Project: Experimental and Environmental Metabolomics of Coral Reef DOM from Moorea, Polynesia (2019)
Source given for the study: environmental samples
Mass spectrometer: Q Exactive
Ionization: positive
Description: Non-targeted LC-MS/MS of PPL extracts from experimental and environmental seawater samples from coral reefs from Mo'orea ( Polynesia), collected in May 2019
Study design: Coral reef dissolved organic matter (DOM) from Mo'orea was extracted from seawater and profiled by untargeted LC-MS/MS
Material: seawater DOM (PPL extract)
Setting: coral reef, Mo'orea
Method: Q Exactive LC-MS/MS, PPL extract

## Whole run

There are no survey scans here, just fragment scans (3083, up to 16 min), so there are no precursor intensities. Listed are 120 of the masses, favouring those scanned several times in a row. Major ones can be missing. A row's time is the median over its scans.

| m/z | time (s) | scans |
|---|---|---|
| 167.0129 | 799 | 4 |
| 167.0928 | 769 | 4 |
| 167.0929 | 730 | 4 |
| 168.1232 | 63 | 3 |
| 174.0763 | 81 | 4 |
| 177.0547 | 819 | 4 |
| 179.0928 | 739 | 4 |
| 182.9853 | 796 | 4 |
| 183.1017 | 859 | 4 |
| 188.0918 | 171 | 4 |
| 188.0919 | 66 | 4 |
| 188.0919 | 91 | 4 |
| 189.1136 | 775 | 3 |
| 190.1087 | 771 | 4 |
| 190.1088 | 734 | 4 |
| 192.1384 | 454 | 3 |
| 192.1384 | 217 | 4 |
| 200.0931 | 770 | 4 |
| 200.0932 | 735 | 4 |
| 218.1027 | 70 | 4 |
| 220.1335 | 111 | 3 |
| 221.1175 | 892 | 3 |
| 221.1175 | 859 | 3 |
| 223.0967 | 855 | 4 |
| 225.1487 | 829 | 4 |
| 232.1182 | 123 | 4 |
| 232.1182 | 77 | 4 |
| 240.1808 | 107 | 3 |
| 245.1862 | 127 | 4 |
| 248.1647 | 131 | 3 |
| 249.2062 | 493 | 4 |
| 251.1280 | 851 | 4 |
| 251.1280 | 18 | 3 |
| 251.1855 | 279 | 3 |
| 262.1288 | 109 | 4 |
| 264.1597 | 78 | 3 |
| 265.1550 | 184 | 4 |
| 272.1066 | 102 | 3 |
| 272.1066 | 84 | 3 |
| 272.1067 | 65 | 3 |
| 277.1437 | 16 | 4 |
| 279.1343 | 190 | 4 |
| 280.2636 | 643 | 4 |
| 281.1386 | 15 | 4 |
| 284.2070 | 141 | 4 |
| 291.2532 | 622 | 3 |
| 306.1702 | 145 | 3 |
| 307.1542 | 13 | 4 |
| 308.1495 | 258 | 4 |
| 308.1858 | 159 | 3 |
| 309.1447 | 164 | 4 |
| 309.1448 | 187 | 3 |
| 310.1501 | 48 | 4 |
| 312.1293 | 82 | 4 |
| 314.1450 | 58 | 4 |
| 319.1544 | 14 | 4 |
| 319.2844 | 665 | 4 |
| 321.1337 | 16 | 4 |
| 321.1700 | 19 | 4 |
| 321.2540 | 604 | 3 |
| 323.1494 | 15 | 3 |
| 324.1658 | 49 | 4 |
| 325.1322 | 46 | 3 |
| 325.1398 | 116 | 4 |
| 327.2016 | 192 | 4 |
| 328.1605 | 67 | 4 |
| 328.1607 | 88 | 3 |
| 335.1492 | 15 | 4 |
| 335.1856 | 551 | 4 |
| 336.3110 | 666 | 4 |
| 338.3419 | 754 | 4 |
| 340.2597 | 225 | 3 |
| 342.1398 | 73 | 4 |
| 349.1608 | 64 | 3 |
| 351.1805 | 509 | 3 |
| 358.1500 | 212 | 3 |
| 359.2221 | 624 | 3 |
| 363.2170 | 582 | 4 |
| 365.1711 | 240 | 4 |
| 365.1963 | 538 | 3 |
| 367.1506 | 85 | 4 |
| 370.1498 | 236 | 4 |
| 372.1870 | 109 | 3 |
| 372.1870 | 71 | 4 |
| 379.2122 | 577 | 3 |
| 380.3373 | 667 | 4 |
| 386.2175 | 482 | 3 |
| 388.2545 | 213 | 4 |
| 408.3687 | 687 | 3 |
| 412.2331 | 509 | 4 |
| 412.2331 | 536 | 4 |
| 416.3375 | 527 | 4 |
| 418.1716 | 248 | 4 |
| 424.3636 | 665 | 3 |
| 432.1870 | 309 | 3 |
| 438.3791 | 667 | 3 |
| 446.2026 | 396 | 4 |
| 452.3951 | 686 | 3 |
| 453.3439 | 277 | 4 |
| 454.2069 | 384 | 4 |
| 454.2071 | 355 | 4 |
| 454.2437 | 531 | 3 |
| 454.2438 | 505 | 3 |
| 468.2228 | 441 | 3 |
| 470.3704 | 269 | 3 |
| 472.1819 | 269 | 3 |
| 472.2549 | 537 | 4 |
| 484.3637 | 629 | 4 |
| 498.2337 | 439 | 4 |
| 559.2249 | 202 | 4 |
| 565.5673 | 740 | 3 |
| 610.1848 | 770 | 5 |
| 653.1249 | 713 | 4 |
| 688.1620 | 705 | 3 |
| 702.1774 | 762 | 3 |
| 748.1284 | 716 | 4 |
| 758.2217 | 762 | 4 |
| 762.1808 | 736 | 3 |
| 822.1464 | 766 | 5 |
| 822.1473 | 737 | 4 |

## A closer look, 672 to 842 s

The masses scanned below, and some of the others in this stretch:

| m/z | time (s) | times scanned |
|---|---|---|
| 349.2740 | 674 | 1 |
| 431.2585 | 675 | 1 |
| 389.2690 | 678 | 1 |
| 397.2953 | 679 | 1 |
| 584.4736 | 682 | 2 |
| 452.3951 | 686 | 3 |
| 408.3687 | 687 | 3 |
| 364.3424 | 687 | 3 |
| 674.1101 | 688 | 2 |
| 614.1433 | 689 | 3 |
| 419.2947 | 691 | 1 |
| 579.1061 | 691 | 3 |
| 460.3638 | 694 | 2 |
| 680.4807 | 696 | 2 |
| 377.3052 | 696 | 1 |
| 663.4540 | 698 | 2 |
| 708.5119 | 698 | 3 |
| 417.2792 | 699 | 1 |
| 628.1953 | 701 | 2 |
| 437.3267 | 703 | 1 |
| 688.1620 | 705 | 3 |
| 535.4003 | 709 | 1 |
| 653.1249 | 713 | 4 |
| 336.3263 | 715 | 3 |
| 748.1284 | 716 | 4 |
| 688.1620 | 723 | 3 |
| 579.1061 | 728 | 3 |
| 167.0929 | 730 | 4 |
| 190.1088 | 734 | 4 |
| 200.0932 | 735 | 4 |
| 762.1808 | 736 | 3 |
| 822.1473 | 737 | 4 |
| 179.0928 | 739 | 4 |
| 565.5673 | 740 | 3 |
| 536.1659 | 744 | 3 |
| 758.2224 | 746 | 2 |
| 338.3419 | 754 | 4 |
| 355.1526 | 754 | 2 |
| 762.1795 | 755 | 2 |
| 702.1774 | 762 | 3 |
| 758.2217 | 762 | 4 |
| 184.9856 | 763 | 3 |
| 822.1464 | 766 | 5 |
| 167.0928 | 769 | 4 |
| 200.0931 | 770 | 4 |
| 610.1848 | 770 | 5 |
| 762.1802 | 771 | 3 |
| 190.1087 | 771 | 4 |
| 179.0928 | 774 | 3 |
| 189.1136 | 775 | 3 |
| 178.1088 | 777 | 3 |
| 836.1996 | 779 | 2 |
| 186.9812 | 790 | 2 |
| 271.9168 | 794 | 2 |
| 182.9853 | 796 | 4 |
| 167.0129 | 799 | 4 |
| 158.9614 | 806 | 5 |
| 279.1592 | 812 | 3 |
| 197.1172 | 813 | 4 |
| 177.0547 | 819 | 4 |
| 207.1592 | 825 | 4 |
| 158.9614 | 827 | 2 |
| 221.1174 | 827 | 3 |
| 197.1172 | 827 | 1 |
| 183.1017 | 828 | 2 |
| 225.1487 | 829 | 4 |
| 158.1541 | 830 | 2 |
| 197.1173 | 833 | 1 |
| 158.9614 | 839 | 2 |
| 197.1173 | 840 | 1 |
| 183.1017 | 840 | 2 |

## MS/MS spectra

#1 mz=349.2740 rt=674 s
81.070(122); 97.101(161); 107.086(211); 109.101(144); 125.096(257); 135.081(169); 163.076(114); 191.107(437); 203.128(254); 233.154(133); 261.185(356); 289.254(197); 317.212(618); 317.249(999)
Ion formula C22H37O3+; adduct and structure open. Confidence 0.99.
Peak assignments:
81.070 = C6H9+
97.101 = C7H13+
107.086 = C8H11+
109.101 = C8H13+
125.096 = C8H13O+
135.081 = C9H11O+
163.076 = C10H11O2+
191.107 = C12H15O2+
233.154 = C15H21O2+
261.185 = C17H25O2+

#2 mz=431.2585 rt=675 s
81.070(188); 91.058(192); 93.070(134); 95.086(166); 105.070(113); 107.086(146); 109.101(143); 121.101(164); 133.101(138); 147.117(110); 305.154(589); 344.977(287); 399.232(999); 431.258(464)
Neutral losses: CH4O to 399.232. Ranked ion formulas (unconfirmed): C29H35O3+ 0.67. If C29H35O3+: fragment formulas: 399.232 C28H31O2+, 305.154 C21H21O2+, 147.117 C11H15+, 133.101 C10H13+, 121.101 C9H13+, 109.101 C8H13+, 107.086 C8H11+, 105.070 C8H9+, 95.086 C7H11+, 93.070 C7H9+, 81.070 C6H9+.

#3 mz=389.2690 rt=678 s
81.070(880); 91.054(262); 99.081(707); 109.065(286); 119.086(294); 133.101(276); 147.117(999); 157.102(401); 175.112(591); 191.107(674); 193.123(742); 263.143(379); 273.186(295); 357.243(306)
Ion C24H37O4+, likely [M+H]+ of C24H36O4; structure open. This scan alone may not settle the call. Confidence 0.76.
Peak assignments:
81.070 = C6H9+
91.054 = C7H7+
99.081 = C6H11O+
109.065 = C7H9O+
119.086 = C9H11+
133.101 = C10H13+
147.117 = C11H15+
157.102 = C12H13+
175.112 = C12H15O+
191.107 = C12H15O2+
193.123 = C12H17O2+
273.186 = C18H25O2+
357.243 = C23H33O3+

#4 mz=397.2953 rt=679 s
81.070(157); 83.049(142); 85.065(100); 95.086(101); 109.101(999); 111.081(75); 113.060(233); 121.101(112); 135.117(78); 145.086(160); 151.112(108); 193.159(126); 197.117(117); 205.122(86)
Ion C23H41O5+, likely [M+H]+ of C23H40O5; structure open. Confidence 0.85.
Peak assignments:
81.070 = C6H9+
83.049 = C5H7O+
85.065 = C5H9O+
95.086 = C7H11+
109.101 = C8H13+
111.081 = C7H11O+
113.060 = C6H9O2+
121.101 = C9H13+
135.117 = C10H15+
145.086 = C7H13O3+
151.112 = C10H15O+
193.159 = C13H21O+
197.117 = C11H17O3+
205.122 = C13H17O2+

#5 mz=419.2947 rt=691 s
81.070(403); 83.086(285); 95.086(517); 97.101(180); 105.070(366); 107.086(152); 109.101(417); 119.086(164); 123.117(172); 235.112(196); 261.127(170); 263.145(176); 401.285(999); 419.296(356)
Ion formula C29H39O2+; adduct and structure open. Confidence 0.91.
Peak assignments:
81.070 = C6H9+
83.086 = C6H11+
95.086 = C7H11+
97.101 = C7H13+
105.070 = C8H9+
107.086 = C8H11+
109.101 = C8H13+
119.086 = C9H11+
123.117 = C9H15+
235.112 = C17H15O+
261.127 = C19H17O+
401.285 = C29H37O+
419.296 = precursor

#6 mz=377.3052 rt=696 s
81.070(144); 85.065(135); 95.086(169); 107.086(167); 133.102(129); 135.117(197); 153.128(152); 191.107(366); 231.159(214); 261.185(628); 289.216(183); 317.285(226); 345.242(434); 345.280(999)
Ion formula C24H41O3+; adduct and structure open. Confidence 0.99.
Peak assignments:
81.070 = C6H9+
85.065 = C5H9O+
95.086 = C7H11+
107.086 = C8H11+
133.102 = C10H13+
135.117 = C10H15+
153.128 = C10H17O+
191.107 = C12H15O2+
261.185 = C17H25O2+
289.216 = C19H29O2+
317.285 = C22H37O+
345.280 = C23H37O2+

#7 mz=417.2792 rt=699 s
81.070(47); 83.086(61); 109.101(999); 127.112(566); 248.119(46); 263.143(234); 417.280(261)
Ranked ion formulas (unconfirmed): C29H37O2+ 0.84. If C29H37O2+: assigned product ions: 263.143 C19H19O+, 127.112 C8H15O+, 109.101 C8H13+, 83.086 C6H11+, 81.070 C6H9+.

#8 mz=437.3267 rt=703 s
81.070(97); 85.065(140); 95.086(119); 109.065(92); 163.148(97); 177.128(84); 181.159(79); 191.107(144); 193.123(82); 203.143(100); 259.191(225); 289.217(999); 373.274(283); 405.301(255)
Ion C26H45O5+, likely [M+H]+ of C26H44O5; structure open. Confidence 0.85.
Peak assignments:
81.070 = C6H9+
85.065 = C5H9O+
95.086 = C7H11+
109.065 = C7H9O+
163.148 = C12H19+
177.128 = C12H17O+
181.159 = C12H21O+
191.107 = C12H15O2+
193.123 = C12H17O2+
203.143 = C14H19O+
259.191 = C14H27O4+
289.217 = C19H29O2+
373.274 = C24H37O3+
405.301 = C25H41O4+

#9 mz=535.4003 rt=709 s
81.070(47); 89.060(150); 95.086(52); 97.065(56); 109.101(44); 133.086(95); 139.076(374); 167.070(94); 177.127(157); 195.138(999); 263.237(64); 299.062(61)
Tentative composition C32H55O6+. Confidence 0.53.
Peak assignments:
81.070 = C6H9+
95.086 = C7H11+
97.065 = C6H9O+
109.101 = C8H13+
139.076 = C8H11O2+
167.070 = C9H11O3+
177.127 = C12H17O+
195.138 = C12H19O2+
263.237 = C18H31O+

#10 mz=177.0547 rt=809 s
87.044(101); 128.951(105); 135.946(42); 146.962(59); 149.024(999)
Tentatively Monoethyl phthalate, CCOC(=O)c1ccccc1C(=O)O (C10H10O4, [M+H-H2O]+). Confidence 0.56.
Peak assignments:
149.024 = C8H5O3+
Possible structures for C10H10O4 [M+H-H2O]+ (probability):
56% Monoethyl phthalate, CCOC(=O)c1ccccc1C(=O)O
44% other

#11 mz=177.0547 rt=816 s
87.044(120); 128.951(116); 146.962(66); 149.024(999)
Tentatively Monoethyl phthalate, CCOC(=O)c1ccccc1C(=O)O (C10H10O4, [M+H-H2O]+). Confidence 0.56.
Peak assignments:
149.024 = C8H5O3+
Possible structures for C10H10O4 [M+H-H2O]+ (probability):
56% Monoethyl phthalate, CCOC(=O)c1ccccc1C(=O)O
44% other

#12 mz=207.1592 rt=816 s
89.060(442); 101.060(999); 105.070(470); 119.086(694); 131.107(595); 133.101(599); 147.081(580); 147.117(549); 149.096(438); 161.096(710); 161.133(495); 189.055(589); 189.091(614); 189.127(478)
Ion C10H23O4+, likely [M+H]+ of C10H22O4; structure open.

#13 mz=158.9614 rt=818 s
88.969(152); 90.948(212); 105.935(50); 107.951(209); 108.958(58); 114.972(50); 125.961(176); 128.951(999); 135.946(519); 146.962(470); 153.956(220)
Likely salt cluster ion. Confidence 0.80.

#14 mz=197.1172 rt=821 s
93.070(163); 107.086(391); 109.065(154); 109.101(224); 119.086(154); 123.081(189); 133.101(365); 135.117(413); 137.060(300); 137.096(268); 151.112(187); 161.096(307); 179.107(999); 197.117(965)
Tentatively Loliolide, CC1(C)CC(O)CC2(C)OC(=O)C=C12 (C11H16O3, [M+H]+). Confidence 0.53. Class: Benzofurans.
Peak assignments:
93.070 = C7H9+
107.086 = C8H11+
109.065 = C7H9O+
109.101 = C8H13+
119.086 = C9H11+
123.081 = C8H11O+
133.101 = C10H13+
135.117 = C10H15+
137.060 = C8H9O2+
137.096 = C9H13O+
151.112 = C10H15O+
161.096 = C11H13O+
179.107 = C11H15O2+
197.117 = precursor
Possible structures for C11H16O3 [M+H]+ (probability):
53% Loliolide, CC1(C)CC(O)CC2(C)OC(=O)C=C12
47% other

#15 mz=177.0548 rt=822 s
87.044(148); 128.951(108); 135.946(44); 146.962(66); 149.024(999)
Tentatively Monoethyl phthalate, CCOC(=O)c1ccccc1C(=O)O (C10H10O4, [M+H-H2O]+). Confidence 0.56.
Peak assignments:
149.024 = C8H5O3+
Possible structures for C10H10O4 [M+H-H2O]+ (probability):
56% Monoethyl phthalate, CCOC(=O)c1ccccc1C(=O)O
44% other

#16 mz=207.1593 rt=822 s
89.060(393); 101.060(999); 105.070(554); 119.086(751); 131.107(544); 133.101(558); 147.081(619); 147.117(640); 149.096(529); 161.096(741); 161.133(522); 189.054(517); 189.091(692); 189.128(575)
Ion C10H23O4+, likely [M+H]+ of C10H22O4; structure open.

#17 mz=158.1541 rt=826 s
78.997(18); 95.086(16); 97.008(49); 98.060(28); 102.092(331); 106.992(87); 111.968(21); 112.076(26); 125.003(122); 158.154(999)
Ion C9H20NO+, likely [M+H]+ of C9H19NO; structure open. Confidence 0.80.
Peak assignments:
95.086 = C7H11+
102.092 = C5H12NO+
158.154 = precursor

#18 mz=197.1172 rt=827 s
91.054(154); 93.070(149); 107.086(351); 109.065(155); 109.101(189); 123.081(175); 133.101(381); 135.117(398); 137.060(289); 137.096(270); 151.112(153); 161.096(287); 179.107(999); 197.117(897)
Tentatively Loliolide, CC1(C)CC(O)CC2(C)OC(=O)C=C12 (C11H16O3, [M+H]+). Confidence 0.53. Class: Benzofurans.
Peak assignments:
91.054 = C7H7+
93.070 = C7H9+
107.086 = C8H11+
109.065 = C7H9O+
109.101 = C8H13+
123.081 = C8H11O+
133.101 = C10H13+
135.117 = C10H15+
137.060 = C8H9O2+
137.096 = C9H13O+
151.112 = C10H15O+
161.096 = C11H13O+
179.107 = C11H15O2+
197.117 = precursor
Possible structures for C11H16O3 [M+H]+ (probability):
53% Loliolide, CC1(C)CC(O)CC2(C)OC(=O)C=C12
47% other

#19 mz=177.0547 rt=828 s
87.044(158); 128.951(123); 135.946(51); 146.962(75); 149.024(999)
Tentatively Monoethyl phthalate, CCOC(=O)c1ccccc1C(=O)O (C10H10O4, [M+H-H2O]+). Confidence 0.56.
Peak assignments:
149.024 = C8H5O3+
Possible structures for C10H10O4 [M+H-H2O]+ (probability):
56% Monoethyl phthalate, CCOC(=O)c1ccccc1C(=O)O
44% other

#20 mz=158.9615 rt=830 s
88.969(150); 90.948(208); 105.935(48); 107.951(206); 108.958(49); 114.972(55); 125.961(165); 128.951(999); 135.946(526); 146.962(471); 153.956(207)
Likely salt cluster ion. Confidence 0.80.

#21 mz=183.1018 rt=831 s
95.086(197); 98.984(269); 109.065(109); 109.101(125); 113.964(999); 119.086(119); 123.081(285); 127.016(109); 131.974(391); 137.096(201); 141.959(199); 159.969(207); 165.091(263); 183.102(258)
Ion C10H15O3+, likely [M+H]+ of C10H14O3; structure open. Some main peaks are unassigned, so the spectrum may be mixed.

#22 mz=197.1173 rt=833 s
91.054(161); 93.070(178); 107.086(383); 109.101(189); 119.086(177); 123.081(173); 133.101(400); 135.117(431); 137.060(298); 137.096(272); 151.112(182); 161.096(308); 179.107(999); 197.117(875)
Tentatively Loliolide, CC1(C)CC(O)CC2(C)OC(=O)C=C12 (C11H16O3, [M+H]+). Confidence 0.53. Class: Benzofurans.
Peak assignments:
91.054 = C7H7+
93.070 = C7H9+
107.086 = C8H11+
109.101 = C8H13+
119.086 = C9H11+
123.081 = C8H11O+
133.101 = C10H13+
135.117 = C10H15+
137.060 = C8H9O2+
137.096 = C9H13O+
151.112 = C10H15O+
161.096 = C11H13O+
179.107 = C11H15O2+
197.117 = precursor
Possible structures for C11H16O3 [M+H]+ (probability):
53% Loliolide, CC1(C)CC(O)CC2(C)OC(=O)C=C12
47% other

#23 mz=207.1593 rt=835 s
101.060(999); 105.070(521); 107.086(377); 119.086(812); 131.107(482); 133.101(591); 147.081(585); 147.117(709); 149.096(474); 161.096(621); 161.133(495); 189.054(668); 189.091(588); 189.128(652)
Ion formula C10H23O4+; adduct and structure open. This scan alone may not settle the call.

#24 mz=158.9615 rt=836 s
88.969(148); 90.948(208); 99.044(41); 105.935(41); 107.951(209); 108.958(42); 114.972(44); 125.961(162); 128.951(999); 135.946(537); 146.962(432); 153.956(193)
Likely salt cluster ion. Confidence 0.80.

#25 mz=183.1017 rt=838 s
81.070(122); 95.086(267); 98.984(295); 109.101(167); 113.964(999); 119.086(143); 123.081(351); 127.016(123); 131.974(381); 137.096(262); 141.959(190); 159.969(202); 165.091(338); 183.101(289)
Ion C10H15O3+, likely [M+H]+ of C10H14O3; structure open.

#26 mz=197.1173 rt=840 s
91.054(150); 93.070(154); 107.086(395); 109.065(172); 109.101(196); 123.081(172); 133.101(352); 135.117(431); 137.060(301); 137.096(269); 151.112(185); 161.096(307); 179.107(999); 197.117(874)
Tentatively Loliolide, CC1(C)CC(O)CC2(C)OC(=O)C=C12 (C11H16O3, [M+H]+). Confidence 0.53. Class: Benzofurans.
Peak assignments:
91.054 = C7H7+
93.070 = C7H9+
107.086 = C8H11+
109.065 = C7H9O+
109.101 = C8H13+
123.081 = C8H11O+
133.101 = C10H13+
135.117 = C10H15+
137.060 = C8H9O2+
137.096 = C9H13O+
151.112 = C10H15O+
161.096 = C11H13O+
179.107 = C11H15O2+
197.117 = precursor
Possible structures for C11H16O3 [M+H]+ (probability):
53% Loliolide, CC1(C)CC(O)CC2(C)OC(=O)C=C12
47% other

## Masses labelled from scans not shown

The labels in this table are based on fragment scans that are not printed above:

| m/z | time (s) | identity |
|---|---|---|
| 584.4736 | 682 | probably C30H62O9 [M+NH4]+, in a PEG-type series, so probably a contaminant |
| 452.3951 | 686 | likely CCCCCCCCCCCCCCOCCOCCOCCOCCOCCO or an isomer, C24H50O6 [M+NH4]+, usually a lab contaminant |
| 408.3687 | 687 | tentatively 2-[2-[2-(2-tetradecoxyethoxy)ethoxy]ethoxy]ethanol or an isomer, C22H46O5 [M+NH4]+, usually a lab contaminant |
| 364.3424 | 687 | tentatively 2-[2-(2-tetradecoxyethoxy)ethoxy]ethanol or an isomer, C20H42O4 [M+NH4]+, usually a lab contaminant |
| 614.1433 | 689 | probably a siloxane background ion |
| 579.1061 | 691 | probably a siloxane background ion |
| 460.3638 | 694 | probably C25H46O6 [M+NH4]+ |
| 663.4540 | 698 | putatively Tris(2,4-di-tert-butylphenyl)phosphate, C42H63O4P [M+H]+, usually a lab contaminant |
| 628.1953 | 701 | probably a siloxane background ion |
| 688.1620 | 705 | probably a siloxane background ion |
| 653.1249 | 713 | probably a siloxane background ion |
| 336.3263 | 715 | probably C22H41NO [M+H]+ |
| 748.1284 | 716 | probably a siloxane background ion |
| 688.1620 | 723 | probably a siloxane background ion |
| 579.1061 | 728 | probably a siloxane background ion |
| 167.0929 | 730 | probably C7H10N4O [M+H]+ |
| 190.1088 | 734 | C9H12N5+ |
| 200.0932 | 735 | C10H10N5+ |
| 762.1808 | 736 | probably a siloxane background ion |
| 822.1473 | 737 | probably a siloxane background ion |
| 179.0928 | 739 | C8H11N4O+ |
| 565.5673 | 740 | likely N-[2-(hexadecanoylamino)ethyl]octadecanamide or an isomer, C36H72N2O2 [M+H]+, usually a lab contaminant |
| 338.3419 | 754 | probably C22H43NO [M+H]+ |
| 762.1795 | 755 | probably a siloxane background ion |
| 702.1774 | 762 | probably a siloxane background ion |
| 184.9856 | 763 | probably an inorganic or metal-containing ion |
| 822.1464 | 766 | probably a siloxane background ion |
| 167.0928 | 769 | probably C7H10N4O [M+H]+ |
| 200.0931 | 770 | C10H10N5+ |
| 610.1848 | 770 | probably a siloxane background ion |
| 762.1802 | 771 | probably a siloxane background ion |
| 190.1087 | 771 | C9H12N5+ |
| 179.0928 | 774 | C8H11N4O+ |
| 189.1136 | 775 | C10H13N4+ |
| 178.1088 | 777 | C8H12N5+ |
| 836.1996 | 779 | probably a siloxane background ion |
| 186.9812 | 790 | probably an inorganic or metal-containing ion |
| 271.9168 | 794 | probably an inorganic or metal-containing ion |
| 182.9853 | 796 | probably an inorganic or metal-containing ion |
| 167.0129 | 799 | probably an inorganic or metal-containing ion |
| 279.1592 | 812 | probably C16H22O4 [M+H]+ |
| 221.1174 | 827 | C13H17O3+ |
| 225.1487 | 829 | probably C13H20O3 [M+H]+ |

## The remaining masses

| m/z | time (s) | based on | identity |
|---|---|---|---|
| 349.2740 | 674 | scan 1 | C22H37O3+ |
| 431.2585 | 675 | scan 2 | unlabelled |
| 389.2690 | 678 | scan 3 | probably C24H36O4 [M+H]+ |
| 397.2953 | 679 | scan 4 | probably C23H40O5 [M+H]+ |
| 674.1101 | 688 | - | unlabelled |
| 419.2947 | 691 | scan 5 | C29H39O2+ |
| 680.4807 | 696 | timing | probably [M+NH4]+ of the molecule that gives 663.4540 (putatively Tris(2,4-di-tert-butylphenyl)phosphate), usually a lab contaminant |
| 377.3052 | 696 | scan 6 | C24H41O3+ |
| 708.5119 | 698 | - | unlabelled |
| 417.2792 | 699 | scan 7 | unlabelled |
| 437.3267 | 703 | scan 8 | probably C26H44O5 [M+H]+ |
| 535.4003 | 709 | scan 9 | tentatively C32H55O6+ |
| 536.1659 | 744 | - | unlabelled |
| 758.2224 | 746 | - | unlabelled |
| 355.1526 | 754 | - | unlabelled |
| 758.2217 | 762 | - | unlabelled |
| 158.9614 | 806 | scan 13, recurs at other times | probably a salt cluster ion (perhaps background, or a peak's tail) |
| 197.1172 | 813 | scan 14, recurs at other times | tentatively Loliolide, C11H16O3 [M+H]+ (perhaps background, or a peak's tail) |
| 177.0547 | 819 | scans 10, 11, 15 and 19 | tentatively Monoethyl phthalate, C10H10O4 [M+H-H2O]+, usually a lab contaminant |
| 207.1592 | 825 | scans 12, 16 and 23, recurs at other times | probably C10H22O4 [M+H]+ (perhaps background, or a peak's tail) |
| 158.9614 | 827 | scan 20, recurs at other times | probably a salt cluster ion (perhaps background, or a peak's tail) |
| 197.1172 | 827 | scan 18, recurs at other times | tentatively Loliolide, C11H16O3 [M+H]+ (perhaps background, or a peak's tail) |
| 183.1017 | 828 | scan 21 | probably C10H14O3 [M+H]+ (the spectrum may be mixed) |
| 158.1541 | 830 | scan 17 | probably C9H19NO [M+H]+ |
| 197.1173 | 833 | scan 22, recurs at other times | tentatively Loliolide, C11H16O3 [M+H]+ (perhaps background, or a peak's tail) |
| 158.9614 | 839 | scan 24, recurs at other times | probably a salt cluster ion (perhaps background, or a peak's tail) |
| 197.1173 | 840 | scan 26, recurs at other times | tentatively Loliolide, C11H16O3 [M+H]+ (perhaps background, or a peak's tail) |
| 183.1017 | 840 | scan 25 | probably C10H14O3 [M+H]+ |

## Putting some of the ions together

- At 698 s, 2 masses probably come from one molecule, putatively Tris(2,4-di-tert-butylphenyl)phosphate (C42H63O4P), usually a lab contaminant: 663.4540 [M+H]+ and 680.4807 [M+NH4]+.